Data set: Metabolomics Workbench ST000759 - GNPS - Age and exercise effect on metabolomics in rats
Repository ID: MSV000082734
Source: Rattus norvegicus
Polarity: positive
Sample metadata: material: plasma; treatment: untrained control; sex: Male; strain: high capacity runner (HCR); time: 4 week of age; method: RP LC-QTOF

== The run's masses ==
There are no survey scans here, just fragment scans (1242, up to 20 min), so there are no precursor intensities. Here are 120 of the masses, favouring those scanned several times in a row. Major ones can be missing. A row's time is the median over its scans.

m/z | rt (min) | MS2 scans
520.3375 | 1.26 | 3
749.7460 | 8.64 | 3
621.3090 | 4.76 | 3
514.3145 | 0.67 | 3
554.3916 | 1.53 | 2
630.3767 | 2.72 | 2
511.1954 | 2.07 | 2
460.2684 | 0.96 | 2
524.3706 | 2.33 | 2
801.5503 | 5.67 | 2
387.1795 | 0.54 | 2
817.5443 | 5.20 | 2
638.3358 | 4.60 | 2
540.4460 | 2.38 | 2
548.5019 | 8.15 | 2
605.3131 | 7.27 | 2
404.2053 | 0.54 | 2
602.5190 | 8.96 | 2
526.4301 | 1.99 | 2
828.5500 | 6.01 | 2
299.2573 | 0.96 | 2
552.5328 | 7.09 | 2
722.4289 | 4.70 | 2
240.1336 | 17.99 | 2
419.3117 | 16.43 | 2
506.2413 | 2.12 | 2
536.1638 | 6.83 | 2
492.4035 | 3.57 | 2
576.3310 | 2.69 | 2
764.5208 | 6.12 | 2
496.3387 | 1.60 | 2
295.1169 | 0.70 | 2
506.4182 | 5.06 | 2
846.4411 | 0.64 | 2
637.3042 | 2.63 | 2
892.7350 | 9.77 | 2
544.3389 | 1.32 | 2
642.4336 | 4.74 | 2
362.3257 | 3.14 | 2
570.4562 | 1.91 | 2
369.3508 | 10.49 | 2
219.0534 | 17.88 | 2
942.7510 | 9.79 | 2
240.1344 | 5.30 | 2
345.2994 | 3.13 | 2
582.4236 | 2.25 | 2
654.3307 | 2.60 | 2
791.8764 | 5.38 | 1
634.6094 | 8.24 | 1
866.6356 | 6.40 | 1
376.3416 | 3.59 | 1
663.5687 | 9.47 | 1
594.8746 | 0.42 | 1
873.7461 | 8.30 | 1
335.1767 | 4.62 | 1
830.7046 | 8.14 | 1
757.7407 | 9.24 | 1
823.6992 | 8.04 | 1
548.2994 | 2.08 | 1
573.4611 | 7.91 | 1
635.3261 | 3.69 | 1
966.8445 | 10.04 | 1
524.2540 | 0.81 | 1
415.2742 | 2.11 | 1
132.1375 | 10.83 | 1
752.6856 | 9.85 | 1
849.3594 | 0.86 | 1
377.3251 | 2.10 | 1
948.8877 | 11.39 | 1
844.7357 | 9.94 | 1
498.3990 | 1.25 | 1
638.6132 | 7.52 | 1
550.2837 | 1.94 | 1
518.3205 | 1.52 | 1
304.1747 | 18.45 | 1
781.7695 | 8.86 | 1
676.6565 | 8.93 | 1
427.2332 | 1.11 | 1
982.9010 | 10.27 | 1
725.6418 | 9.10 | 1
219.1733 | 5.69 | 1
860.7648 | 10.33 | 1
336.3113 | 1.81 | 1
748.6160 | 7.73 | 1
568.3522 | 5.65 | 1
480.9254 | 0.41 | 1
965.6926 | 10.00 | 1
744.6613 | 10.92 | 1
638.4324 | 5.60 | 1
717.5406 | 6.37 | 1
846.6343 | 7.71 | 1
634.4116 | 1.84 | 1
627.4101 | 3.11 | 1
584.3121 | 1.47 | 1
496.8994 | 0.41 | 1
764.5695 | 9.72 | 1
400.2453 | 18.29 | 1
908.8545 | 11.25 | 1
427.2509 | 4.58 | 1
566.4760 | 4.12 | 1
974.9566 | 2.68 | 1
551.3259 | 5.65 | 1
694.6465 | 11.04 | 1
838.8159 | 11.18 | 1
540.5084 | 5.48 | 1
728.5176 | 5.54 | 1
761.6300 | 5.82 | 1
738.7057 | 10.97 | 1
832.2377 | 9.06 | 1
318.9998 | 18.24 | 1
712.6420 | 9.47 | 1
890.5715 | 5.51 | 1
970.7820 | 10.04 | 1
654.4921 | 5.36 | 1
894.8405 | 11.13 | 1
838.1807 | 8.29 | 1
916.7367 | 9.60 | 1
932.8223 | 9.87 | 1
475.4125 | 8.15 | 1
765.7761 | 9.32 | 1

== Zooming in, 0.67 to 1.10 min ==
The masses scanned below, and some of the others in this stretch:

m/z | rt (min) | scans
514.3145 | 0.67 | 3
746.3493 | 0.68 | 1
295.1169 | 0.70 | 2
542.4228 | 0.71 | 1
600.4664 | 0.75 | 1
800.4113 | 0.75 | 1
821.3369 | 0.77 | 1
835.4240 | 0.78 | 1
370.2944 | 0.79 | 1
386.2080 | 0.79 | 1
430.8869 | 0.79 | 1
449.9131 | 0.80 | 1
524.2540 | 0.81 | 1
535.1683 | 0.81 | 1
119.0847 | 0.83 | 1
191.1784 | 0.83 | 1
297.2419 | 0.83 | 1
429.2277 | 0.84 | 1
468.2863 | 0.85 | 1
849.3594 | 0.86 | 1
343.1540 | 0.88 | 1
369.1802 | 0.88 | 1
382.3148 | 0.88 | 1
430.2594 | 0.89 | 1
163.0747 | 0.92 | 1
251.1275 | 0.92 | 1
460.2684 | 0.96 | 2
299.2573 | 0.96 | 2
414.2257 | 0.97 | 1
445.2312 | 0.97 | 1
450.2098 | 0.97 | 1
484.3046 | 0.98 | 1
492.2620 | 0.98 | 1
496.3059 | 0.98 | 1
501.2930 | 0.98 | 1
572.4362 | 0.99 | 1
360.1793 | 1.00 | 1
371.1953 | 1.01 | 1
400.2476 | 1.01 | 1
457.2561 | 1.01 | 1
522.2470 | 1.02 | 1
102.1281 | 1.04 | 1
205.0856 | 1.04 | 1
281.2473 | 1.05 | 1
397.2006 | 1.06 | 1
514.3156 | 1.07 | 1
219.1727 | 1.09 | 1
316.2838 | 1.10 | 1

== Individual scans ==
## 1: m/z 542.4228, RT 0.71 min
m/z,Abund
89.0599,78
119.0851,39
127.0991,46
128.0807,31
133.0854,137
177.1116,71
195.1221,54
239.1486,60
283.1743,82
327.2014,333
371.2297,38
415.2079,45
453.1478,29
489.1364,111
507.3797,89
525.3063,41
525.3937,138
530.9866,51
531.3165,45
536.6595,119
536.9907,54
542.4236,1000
Low-mass fragments fit 119.0851 C9H11+, 89.0599 C4H9O2+. Commonly read as 89.0599 (polyethylene glycol unit), though other structures fit. No confident formula. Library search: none.

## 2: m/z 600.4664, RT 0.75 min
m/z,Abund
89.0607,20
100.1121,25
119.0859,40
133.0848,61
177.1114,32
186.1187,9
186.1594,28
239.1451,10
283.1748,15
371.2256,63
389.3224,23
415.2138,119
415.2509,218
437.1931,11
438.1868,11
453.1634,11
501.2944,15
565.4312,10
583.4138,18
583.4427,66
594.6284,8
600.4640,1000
Neutral losses: NH3 to 583.4427. Low-mass fragments fit 119.0859 C9H11+, 100.1121 C6H14N+, 89.0607 C4H9O2+. No confident formula. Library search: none.

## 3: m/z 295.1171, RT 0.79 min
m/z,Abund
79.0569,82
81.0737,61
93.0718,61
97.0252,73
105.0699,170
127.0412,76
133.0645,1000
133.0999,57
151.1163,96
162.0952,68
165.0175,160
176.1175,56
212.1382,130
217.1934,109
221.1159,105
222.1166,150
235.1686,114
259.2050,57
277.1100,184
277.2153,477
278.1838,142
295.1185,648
Tentative composition C15H19O6+.

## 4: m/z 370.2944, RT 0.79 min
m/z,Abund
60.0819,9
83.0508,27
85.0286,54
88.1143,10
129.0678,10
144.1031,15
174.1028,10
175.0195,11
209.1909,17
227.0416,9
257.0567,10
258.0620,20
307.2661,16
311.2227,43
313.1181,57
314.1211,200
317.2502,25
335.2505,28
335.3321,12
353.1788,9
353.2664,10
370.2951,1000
Tentative composition C21H40NO4+. A better scan would help confirm this.

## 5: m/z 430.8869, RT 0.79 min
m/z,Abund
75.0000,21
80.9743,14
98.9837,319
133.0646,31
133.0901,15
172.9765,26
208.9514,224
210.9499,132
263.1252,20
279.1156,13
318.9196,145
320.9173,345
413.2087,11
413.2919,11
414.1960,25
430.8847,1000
Reads as inorganic or metal-containing ion. Confidence 0.80.

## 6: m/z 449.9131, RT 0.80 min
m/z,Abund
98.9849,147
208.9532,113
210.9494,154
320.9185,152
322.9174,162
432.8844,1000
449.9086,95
Reads as inorganic or metal-containing ion. Confidence 0.80.

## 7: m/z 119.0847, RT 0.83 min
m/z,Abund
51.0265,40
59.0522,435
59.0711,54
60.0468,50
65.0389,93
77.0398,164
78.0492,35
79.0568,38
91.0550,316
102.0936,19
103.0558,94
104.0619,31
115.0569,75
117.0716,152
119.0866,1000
Ion formula C9H11+; adduct and structure open. May be an in-source fragment.

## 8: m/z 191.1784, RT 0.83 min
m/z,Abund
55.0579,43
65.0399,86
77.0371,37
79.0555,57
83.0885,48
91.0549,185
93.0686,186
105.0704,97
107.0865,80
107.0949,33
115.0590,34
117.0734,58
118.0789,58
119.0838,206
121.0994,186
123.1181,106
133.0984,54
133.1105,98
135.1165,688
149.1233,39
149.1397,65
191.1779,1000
Neutral losses: C4H8 to 135.1165. Low-mass fragments fit 135.1165 C10H15+, 107.0865 C8H11+, 105.0704 C8H9+, 91.0549 C7H7+. Commonly read as 91.0549 (benzyl or tropylium), though other structures fit. Tentative formulas, best first: C14H23+, score 0.30. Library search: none.

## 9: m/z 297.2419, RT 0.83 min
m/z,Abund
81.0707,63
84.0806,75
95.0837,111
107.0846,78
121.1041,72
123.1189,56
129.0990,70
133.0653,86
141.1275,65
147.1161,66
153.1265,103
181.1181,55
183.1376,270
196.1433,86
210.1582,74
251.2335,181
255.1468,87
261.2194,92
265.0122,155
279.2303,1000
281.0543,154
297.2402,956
Low-mass fragments fit 84.0806 C5H10N+, 81.0707 C6H9+. No confident formula. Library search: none.

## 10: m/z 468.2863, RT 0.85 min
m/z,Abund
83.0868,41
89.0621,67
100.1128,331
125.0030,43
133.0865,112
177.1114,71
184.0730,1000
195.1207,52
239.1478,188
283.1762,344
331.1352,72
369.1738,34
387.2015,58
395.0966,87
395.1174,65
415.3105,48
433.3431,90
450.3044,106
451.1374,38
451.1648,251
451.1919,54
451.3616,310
Low-mass fragments fit 133.0865 C6H13O3+, 100.1128 C6H14N+. No confident formula. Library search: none.

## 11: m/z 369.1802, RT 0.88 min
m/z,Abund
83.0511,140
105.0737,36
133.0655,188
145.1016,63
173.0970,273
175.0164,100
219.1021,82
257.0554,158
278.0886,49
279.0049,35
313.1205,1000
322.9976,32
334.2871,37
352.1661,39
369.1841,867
Neutral losses: C4H8 to 313.1205. Low-mass fragments fit 145.1016 C11H13+. No confident formula. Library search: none.

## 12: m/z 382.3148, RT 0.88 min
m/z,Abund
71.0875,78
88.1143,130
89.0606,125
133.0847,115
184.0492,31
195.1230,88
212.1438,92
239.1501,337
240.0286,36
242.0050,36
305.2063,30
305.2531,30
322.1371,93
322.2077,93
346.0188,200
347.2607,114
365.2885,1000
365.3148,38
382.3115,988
Neutral losses: NH3 to 365.2885. Low-mass fragments fit 89.0606 C4H9O2+. No confident formula. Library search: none.

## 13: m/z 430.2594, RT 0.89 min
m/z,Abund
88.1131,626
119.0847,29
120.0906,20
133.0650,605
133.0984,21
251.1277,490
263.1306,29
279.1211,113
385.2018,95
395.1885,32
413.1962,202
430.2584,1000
Neutral losses: C2H7N to 385.2018. Low-mass fragments fit 88.1131 C5H14N+. Tentative formulas, best first: C25H36NO5+, score 0.19. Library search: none.

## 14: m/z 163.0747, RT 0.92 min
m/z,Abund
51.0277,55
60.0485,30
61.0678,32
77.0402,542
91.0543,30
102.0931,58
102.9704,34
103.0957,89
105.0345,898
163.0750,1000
Tentative composition C10H11O2+. This spectrum alone may not be enough to confirm it. Confidence 0.61.
Peaks: 105.0345 C7H5O+ loss of C3H6O; 163.0750 C10H11O2+ precursor
Chance of each structure for C10H10O2 [M+H]+: [6-(2-methoxyethenyl)cyclohexa-2,4-dien-1-ylidene]methanone, COC=CC1C=CC=CC1=C=O 8%; 1-(7-methoxycyclohepta-1,3,4,6-tetraen-1-yl)ethanone, COC1=CC=C=CC=C1C(C)=O 7%; Benzoylacetone, CC(=O)CC(=O)c1ccccc1 5%; other 80%

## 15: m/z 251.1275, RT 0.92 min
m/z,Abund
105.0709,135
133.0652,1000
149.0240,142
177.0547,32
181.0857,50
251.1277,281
C14H19O4+; most likely C14H18O4 as [M+H]+. No structure assigned. Confidence 0.81.
Peaks: 105.0709 C8H9+; 133.0652 C9H9O+; 149.0240 C8H5O3+; 181.0857 C10H13O3+ loss of C4H6O; 251.1277 C14H19O4+ precursor

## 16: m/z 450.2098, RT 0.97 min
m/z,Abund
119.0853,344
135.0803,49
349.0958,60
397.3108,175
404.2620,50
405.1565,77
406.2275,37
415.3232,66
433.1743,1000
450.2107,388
Low-mass fragments fit 119.0853 C9H11+. Tentative formulas, best first: C23H32NO8+, score 0.26. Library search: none.

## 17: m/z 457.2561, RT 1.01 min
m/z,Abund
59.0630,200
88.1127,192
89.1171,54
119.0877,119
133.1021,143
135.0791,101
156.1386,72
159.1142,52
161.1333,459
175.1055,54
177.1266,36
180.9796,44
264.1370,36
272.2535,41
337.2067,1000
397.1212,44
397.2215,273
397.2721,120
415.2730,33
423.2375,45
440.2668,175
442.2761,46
Tentative composition C27H37O6+. This ion alone may not settle the call.

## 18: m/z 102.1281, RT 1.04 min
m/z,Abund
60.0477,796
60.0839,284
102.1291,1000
Tentative composition C6H16N+.

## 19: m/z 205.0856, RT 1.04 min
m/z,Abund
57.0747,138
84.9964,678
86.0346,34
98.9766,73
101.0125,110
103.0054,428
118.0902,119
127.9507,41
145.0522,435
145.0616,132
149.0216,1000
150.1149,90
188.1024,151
Tentative composition C12H13O3+. A better scan would help confirm this. Much of the strong signal is not assigned to this ion.

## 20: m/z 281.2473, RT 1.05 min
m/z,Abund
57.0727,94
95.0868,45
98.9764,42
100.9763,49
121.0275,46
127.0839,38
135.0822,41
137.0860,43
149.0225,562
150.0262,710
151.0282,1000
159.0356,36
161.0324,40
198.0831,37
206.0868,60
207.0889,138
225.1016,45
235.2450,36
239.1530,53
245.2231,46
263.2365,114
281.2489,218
Tentative composition C18H33O2+. A better scan would help confirm this. Much of the strong signal is not assigned to this ion.

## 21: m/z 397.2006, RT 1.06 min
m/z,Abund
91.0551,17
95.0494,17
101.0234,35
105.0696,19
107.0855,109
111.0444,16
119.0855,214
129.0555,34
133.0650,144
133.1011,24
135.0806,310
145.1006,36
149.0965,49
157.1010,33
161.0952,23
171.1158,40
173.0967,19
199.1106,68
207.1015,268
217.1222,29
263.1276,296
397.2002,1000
Tentative composition C24H29O5+. Confidence 0.58.
Peaks: 91.0551 C7H7+; 95.0494 C6H7O+; 101.0234 C4H5O3+; 105.0696 C8H9+; 107.0855 C8H11+; 111.0444 C6H7O2+; 119.0855 C9H11+; 129.0555 C6H9O3+; 133.0650 C9H9O+; 133.1011 C10H13+; 135.0806 C9H11O+; 145.1006 C11H13+; 149.0965 C10H13O+; 157.1010 C12H13+; 173.0967 C12H13O+; 207.1015 C12H15O3+; 217.1222 C14H17O2+; 263.1276 C15H19O4+; 397.2002 C24H29O5+ precursor
Chance of each structure for C24H30O6 [M+H-H2O]+: Dimethyldibenzylidene sorbitol, Cc1ccc(C2OC3COC(c4ccc(C)c(C)c4)OC3C(C(O)CO)O2)cc1C 10%; Cc1cc(C)cc(C2OC3COC(c4cc(C)cc(C)c4)OC3C(C(O)CO)O2)c1 3%; other 87%

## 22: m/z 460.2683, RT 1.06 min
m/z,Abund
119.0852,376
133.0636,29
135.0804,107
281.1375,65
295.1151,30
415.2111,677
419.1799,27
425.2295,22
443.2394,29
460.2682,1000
Tentative composition C26H38NO6+. Confidence 0.59.
Peaks: 119.0852 C9H11+; 135.0804 C9H11O+; 281.1375 C15H21O5+; 415.2111 C24H31O6+ loss of C2H7N; 460.2682 C26H38NO6+ precursor

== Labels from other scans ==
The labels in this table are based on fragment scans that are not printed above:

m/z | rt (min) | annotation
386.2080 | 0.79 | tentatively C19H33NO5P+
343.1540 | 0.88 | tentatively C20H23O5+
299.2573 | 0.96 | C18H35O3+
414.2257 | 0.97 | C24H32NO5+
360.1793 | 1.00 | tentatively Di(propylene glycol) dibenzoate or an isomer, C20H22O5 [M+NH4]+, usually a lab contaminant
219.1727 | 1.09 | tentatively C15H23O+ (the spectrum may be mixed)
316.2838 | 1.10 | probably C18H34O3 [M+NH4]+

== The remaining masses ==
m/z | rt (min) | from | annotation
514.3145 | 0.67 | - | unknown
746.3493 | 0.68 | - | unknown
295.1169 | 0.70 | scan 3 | tentatively C15H19O6+
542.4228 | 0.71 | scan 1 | unknown
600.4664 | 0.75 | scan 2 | unknown
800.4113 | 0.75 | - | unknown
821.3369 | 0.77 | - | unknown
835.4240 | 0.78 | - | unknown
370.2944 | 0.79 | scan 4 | tentatively C21H40NO4+
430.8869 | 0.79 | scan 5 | probably an inorganic or metal-containing ion
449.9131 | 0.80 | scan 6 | probably an inorganic or metal-containing ion
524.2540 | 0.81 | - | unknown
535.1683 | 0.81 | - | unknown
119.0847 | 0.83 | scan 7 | probably C9H11+
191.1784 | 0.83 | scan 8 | unknown
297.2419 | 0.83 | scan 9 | unknown
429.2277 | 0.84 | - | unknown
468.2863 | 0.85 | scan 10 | unknown
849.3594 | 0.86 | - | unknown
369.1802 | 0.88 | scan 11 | unknown
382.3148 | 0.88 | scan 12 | unknown
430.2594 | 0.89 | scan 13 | unknown
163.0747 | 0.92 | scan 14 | tentatively C10H11O2+
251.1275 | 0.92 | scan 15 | probably C14H18O4 [M+H]+
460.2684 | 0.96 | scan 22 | tentatively C26H38NO6+
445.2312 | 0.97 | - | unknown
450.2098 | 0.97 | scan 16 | unknown
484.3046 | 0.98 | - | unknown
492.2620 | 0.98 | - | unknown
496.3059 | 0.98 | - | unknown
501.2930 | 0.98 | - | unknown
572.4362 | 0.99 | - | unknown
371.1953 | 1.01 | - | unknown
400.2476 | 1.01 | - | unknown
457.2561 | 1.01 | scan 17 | tentatively C27H37O6+
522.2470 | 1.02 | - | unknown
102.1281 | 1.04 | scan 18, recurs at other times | tentatively C6H16N+ (perhaps background, or a peak's tail)
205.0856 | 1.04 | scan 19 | tentatively C12H13O3+ (the spectrum may be mixed)
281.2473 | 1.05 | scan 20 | tentatively C18H33O2+ (the spectrum may be mixed)
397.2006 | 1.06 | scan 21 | tentatively C24H29O5+
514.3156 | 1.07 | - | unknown